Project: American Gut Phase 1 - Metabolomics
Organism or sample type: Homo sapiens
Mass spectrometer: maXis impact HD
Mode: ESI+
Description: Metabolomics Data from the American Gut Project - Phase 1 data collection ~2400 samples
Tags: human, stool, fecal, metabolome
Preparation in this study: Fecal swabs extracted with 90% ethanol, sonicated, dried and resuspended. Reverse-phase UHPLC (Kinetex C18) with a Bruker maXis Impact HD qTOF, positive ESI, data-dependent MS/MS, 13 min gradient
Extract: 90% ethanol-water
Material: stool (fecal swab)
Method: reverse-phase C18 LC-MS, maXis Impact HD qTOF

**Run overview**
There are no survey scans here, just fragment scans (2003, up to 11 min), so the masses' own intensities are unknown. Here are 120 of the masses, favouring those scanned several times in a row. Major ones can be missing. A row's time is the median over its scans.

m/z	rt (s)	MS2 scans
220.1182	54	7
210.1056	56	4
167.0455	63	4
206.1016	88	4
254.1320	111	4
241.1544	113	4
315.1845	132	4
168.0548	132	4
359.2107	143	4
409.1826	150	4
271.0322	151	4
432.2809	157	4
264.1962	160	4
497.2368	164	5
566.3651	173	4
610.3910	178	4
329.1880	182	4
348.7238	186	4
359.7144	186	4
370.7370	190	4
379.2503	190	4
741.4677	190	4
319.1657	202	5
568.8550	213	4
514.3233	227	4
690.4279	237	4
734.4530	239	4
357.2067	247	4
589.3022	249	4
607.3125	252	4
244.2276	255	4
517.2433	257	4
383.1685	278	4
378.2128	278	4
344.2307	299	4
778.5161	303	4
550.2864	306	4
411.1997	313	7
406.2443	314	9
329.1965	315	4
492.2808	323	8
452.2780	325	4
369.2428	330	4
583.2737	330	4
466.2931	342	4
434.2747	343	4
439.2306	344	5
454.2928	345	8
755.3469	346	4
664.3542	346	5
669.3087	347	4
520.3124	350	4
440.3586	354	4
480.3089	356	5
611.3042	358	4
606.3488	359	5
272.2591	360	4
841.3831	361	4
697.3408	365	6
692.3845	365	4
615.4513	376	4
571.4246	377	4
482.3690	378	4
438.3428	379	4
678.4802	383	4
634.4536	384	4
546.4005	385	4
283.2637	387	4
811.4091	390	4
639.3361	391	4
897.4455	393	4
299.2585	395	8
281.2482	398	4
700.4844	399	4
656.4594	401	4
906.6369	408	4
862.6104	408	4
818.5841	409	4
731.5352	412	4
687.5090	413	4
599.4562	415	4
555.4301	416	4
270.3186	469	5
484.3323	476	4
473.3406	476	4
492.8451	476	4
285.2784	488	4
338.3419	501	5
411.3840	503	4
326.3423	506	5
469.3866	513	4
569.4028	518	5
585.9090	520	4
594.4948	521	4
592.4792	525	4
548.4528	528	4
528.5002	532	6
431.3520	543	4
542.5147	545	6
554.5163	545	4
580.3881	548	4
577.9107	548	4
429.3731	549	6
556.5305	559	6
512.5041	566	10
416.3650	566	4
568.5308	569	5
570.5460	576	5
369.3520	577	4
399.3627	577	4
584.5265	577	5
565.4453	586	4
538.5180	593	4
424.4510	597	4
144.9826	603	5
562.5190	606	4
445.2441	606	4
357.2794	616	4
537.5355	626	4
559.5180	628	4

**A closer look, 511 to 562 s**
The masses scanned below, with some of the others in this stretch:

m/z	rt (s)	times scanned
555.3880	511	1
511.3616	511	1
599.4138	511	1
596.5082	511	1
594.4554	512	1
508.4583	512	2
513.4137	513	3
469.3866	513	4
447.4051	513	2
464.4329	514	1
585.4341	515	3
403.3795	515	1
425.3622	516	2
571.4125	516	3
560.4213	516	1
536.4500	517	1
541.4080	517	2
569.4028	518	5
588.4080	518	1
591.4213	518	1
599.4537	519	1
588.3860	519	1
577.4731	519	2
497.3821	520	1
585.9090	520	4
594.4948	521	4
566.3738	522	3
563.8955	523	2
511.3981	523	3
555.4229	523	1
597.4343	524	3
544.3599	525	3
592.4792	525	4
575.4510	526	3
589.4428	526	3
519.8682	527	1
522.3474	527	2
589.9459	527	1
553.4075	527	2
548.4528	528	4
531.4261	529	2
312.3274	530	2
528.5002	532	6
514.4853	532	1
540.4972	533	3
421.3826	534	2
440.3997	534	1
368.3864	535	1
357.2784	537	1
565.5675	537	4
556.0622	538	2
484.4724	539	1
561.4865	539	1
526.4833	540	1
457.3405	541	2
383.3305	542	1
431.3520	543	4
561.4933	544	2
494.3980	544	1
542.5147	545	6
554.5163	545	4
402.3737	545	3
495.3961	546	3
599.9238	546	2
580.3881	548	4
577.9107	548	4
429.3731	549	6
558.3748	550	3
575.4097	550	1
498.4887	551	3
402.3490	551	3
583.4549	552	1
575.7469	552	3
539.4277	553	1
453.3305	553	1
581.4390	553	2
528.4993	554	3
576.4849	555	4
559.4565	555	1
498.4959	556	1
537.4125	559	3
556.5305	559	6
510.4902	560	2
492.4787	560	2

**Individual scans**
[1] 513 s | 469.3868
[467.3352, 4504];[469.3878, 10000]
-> Ion formula probably C26H54NaO5+. This ion alone may not settle the call.

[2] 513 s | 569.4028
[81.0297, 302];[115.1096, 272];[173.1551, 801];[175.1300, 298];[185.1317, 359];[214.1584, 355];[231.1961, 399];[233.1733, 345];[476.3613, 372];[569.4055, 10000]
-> Ion formula probably C30H58NaO8+. This scan alone may not settle the call.

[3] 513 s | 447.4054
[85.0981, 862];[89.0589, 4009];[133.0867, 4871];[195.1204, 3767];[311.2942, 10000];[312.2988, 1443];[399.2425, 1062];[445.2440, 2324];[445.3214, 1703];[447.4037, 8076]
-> Composition C26H55O5+; not identified further. This scan alone may not settle the call. Much of the strong signal is not assigned to this ion.

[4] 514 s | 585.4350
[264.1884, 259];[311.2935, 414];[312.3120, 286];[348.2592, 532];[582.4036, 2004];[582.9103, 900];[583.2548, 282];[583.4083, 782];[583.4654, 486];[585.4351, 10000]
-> Ion formula probably C31H62NaO8+. This scan alone may not settle the call.

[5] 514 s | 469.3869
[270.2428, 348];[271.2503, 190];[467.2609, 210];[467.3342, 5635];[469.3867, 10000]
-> Ion formula probably C26H54NaO5+. This ion alone may not settle the call.

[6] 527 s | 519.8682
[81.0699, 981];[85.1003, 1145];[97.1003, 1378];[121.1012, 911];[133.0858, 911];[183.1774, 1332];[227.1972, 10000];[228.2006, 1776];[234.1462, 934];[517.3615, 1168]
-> Small ions: 121.1012 C9H13+, 97.1003 C7H13+, 85.1003 C6H13+, 81.0699 C6H9+. Formula: undetermined. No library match.

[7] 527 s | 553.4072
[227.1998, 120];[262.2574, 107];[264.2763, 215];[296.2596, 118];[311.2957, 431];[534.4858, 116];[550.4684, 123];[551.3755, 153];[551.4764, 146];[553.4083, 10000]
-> Ion formula probably C30H58NaO7+. This scan alone may not settle the call.

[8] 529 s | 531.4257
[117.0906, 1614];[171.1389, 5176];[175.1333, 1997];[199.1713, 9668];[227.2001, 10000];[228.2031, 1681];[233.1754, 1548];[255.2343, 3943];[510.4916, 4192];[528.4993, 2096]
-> Ion formula probably C30H59O7+.

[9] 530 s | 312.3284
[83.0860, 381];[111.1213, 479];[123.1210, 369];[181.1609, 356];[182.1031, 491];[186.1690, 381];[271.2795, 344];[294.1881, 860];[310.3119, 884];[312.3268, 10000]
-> Small ions: 83.0860 C6H11+. Formula: undetermined. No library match.

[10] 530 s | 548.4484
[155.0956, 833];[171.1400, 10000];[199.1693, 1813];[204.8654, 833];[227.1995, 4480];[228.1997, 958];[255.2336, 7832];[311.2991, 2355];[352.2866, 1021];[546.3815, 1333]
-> Ion formula probably C30H62NO7+. This scan alone may not settle the call.

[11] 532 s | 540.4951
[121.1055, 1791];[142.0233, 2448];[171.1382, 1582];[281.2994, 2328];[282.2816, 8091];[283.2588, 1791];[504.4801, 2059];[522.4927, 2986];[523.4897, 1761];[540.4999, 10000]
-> Ion formula probably C33H66NO4+. This scan alone may not settle the call.

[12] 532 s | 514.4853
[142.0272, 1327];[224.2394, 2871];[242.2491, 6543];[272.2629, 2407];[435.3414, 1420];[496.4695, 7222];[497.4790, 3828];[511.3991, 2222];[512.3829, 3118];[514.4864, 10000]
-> Formula: undetermined. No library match.

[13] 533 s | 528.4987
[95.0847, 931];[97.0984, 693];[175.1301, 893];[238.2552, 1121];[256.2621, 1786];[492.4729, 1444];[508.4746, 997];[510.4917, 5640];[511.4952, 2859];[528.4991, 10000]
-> Composition C32H66NO4+; not identified further.

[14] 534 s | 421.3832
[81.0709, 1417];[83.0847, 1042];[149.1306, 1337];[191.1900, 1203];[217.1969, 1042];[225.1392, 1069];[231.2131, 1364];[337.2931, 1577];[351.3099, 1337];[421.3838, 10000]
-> Ion formula probably C31H49+. This scan alone may not settle the call.

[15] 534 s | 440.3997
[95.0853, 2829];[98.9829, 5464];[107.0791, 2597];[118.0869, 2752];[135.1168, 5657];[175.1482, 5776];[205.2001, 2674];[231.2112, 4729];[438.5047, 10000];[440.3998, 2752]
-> Small ions: 135.1168 C10H15+, 118.0869 C5H12NO2+, 95.0853 C7H11+. Formula: undetermined. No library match.

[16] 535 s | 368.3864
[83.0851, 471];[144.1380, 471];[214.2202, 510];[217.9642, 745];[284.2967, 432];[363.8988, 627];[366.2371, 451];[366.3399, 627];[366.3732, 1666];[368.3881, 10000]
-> Ion formula probably C24H50NO+. This scan alone may not settle the call.

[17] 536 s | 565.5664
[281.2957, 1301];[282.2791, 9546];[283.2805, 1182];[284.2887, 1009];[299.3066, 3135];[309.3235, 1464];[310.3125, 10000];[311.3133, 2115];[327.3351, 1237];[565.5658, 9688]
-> Composition C36H73N2O2+; not identified further. This scan alone may not settle the call.

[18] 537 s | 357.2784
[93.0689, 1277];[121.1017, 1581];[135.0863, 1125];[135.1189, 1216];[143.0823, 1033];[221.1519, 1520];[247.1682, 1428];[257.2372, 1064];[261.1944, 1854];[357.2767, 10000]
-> Ion formula probably C24H37O2+.

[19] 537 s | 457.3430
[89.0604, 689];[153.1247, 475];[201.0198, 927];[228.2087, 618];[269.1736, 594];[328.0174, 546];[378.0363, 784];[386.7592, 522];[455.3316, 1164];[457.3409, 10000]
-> Ion formula probably C28H45N2O3+. This scan alone may not settle the call.

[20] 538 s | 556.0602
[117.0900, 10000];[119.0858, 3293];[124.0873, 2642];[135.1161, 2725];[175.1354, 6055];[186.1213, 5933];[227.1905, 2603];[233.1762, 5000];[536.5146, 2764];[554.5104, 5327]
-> Small ions: 135.1161 C10H15+, 119.0858 C9H11+. Formula: undetermined. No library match.

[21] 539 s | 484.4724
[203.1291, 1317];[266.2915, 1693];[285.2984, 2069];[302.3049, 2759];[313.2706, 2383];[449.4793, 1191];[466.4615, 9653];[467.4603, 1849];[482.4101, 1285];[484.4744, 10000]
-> Ion C30H62NO3+, likely [M+H]+ of C30H61NO3; structure open.

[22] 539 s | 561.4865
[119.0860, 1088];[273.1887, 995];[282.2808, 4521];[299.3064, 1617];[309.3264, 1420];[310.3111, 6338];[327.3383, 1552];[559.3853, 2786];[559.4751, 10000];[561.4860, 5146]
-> Ion formula probably C36H65O4+. This scan alone may not settle the call.

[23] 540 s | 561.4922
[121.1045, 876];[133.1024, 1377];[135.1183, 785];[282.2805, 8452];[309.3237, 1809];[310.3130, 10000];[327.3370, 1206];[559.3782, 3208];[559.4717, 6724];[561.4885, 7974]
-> Formula: undetermined. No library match.

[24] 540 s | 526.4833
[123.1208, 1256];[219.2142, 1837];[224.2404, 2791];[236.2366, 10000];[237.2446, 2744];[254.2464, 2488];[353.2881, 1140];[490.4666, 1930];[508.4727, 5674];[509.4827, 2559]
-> Composition C32H64NO4+; not identified further.
Peaks:
508.4727 = C32H62NO3+
254.2464 = C16H32NO+
236.2366 = C16H30N+

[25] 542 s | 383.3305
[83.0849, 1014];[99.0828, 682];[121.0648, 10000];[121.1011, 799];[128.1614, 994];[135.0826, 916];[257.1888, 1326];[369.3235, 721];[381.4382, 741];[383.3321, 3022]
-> Ion formula probably C27H43O+.
Candidates for C27H42O [M+H]+, with the chance of each:
CC(C)CCCC(C)C1CCC2C3CCC4=CC(=O)C=CC4(C)C3CCC12C: 10%
CCCCC1CCC(C2CCC3CC(c4ccc(OC)cc4)CCC3C2)CC1: 5%
CCCCC1CCC(CCC2CC=C(CCc3ccc(OC)cc3)CC2)CC1: 5%
CCCCC1CCC2CC(C3CCC(c4ccc(OC)cc4)CC3)CCC2C1: 4%
CCC1CCC(CCC2CCC3CC(c4ccc(OC)cc4)CCC3C2)CC1: 4%
something else: 72%
Peaks:
383.3321 = C27H43O+ precursor
257.1888 = C18H25O+
121.1011 = C9H13+
121.0648 = C8H9O+
83.0849 = C6H11+

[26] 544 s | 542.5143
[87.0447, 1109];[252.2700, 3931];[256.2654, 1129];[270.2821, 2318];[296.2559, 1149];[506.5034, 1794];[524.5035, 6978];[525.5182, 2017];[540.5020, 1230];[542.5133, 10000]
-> Composition C33H68NO4+; not identified further.

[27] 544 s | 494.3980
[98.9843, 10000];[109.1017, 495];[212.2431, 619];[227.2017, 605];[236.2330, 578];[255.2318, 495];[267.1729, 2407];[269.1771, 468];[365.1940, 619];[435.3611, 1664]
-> Ion formula probably C26H57NO5P+. This scan alone may not settle the call.
Peaks:
435.3611 = C24H52O4P+
255.2318 = C16H31O2+
109.1017 = C8H13+
98.9843 = H4O4P+

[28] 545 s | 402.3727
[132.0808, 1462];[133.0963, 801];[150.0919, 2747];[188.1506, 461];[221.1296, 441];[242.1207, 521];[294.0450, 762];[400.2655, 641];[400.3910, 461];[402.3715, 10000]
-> Ion formula probably C27H48NO+. This scan alone may not settle the call.

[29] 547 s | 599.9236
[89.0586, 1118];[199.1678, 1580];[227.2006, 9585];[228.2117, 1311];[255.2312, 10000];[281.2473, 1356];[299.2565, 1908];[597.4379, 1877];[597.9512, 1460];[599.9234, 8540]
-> Small ions: 89.0586 C4H9O2+. Formula: undetermined. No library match.

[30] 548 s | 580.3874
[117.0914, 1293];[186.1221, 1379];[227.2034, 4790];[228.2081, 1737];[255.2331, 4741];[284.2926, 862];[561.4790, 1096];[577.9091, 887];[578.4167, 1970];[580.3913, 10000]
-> Small ions: 117.0914 C6H13O2+. Formula: undetermined. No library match.

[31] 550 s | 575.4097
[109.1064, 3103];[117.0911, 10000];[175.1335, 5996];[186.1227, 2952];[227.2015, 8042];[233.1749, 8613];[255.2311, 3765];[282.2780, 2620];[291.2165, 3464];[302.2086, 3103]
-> Small ions: 117.0911 C6H13O2+. Formula: undetermined. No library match.

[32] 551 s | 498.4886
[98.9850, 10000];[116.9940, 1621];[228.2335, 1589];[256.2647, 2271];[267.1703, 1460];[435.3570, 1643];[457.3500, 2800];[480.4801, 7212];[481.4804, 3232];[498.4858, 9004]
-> Composition C31H64NO3+; not identified further. This scan alone may not settle the call.

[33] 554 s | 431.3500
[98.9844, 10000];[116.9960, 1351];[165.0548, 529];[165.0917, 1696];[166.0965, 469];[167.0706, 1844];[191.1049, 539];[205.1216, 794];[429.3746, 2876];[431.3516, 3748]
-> Ion formula probably C28H47O3+. This scan alone may not settle the call. Much of the strong signal is not assigned to this ion.

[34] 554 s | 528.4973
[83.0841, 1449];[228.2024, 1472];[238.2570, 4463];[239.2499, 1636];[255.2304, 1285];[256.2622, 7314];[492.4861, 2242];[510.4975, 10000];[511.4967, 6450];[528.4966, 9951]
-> Composition C32H66NO4+; not identified further.

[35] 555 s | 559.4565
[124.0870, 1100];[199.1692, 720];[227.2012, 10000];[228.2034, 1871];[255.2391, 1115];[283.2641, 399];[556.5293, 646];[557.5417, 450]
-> Ion C32H63O7+, likely [M+H]+ of C32H62O7; structure open. This scan alone may not settle the call.
Candidates, with the chance of each:
CCCCCCCCCCCC(=O)OCCOCCOCCOCCOC(=O)CCCCCCCCCCC as [M+H]+: 38%
CCCCCCCCCCCC(=O)OCCOCCOCCOCCOCCOCCOCCCCCCCC as [M+H-H2O]+: 10%
something else: 52%
Peaks:
227.2012 = C14H27O2+
199.1692 = C12H23O2+

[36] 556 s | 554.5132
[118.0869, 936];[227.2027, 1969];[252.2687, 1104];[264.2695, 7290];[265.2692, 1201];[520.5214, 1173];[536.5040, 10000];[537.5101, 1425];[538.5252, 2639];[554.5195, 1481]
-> Probably Cer 34:1;O3, C34H67NO4, as [M+H]+.
Peaks:
554.5195 = C34H68NO4+ precursor
536.5040 = C34H66NO3+
264.2695 = C18H34N+
252.2687 = C17H34N+
118.0869 = C5H12NO2+

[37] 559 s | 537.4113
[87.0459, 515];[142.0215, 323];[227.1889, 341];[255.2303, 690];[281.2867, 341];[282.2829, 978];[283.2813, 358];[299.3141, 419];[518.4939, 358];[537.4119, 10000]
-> Ion formula probably C30H58NaO6+. This ion alone may not settle the call.

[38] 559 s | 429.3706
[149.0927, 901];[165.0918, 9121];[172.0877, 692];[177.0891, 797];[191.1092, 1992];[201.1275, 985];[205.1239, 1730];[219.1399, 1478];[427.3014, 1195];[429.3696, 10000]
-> Composition C29H49O2+; not identified further. This scan alone may not settle the call.

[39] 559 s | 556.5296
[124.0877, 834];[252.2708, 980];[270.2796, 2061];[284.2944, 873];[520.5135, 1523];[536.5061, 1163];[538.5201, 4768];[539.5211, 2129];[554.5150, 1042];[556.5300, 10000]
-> Ion C34H70NO4+, likely [M+H]+ of C34H69NO4; structure open.

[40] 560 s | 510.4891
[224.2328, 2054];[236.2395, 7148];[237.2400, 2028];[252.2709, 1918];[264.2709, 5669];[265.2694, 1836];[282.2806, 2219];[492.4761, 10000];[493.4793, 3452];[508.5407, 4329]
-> Composition C32H64NO3+; not identified further. This scan alone may not settle the call.

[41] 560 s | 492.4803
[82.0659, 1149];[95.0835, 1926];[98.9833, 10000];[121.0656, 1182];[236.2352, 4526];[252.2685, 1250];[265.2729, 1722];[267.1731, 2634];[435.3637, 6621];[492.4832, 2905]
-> Ion formula probably C32H62NO2+. This scan alone may not settle the call. Much of the strong signal is not assigned to this ion.

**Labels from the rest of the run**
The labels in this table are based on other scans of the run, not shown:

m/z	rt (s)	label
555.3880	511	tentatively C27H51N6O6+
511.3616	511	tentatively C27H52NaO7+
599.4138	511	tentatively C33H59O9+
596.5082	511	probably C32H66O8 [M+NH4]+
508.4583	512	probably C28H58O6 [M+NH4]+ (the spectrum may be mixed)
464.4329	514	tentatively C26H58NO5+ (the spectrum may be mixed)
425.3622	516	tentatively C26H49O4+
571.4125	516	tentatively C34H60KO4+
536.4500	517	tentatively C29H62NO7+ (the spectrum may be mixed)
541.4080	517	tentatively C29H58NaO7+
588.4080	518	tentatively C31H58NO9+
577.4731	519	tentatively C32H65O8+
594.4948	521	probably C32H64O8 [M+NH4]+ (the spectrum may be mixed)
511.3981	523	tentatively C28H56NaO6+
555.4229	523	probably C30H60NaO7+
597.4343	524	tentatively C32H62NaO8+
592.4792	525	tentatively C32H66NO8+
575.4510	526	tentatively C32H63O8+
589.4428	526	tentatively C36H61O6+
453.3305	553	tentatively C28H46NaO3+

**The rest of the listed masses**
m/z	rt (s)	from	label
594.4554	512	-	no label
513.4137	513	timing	probably [M+Na]+ of the molecule that gives 508.4583 (C28H58O6)
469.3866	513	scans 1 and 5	tentatively C26H54NaO5+
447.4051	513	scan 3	probably C26H55O5+ (the spectrum may be mixed)
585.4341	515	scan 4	tentatively C31H62NaO8+
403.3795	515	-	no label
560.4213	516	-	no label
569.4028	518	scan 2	tentatively C30H58NaO8+
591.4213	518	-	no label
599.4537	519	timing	probably [M+Na]+ of the molecule that gives 594.4948 (C32H64O8)
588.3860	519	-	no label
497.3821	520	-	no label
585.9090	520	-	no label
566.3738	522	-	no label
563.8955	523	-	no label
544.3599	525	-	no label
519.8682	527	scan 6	no label
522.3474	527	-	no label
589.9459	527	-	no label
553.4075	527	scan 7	tentatively C30H58NaO7+
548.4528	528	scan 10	tentatively C30H62NO7+
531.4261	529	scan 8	tentatively C30H59O7+
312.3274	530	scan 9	no label
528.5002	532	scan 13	probably C32H66NO4+
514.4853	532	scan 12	no label
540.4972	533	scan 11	tentatively C33H66NO4+
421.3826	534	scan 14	tentatively C31H49+
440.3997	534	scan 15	no label
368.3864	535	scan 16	tentatively C24H50NO+
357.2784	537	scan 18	tentatively C24H37O2+
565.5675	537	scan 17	probably C36H73N2O2+
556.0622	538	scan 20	no label
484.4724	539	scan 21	probably C30H61NO3 [M+H]+
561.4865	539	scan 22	tentatively C36H65O4+
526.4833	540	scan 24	C32H64NO4+
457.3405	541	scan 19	tentatively C28H45N2O3+
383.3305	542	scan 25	tentatively C27H43O+
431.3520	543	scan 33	tentatively C28H47O3+ (the spectrum may be mixed)
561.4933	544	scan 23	no label
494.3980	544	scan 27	tentatively C26H57NO5P+
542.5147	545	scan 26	probably C33H68NO4+
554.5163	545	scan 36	likely Cer 34:1;O3, C34H67NO4 [M+H]+
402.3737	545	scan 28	tentatively C27H48NO+
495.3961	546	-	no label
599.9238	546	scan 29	no label
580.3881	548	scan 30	no label
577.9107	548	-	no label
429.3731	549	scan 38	probably C29H49O2+
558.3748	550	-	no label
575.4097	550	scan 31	no label
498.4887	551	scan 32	probably C31H64NO3+
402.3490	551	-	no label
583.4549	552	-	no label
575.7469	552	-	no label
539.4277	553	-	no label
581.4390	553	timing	probably [M+Na]+ of the molecule that gives 559.4565 (C32H62O7)
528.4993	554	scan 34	probably C32H66NO4+
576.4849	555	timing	probably [M+NH4]+ of the molecule that gives 559.4565 (C32H62O7)
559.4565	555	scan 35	probably C32H62O7 [M+H]+
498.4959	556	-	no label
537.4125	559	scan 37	tentatively C30H58NaO6+
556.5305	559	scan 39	probably C34H69NO4 [M+H]+
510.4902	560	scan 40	probably C32H64NO3+
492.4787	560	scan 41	tentatively C32H62NO2+ (the spectrum may be mixed)

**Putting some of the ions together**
- At 512 s, 2 masses probably come from one molecule, C28H58O6: 508.4583 [M+NH4]+ and 513.4137 [M+Na]+.
- At 521 s, 2 masses probably come from one molecule, C32H64O8: 594.4948 [M+NH4]+ and 599.4537 [M+Na]+.
- At 555 s, 3 masses probably come from one molecule, C32H62O7: 559.4565 [M+H]+, 581.4390 [M+Na]+ and 576.4849 [M+NH4]+.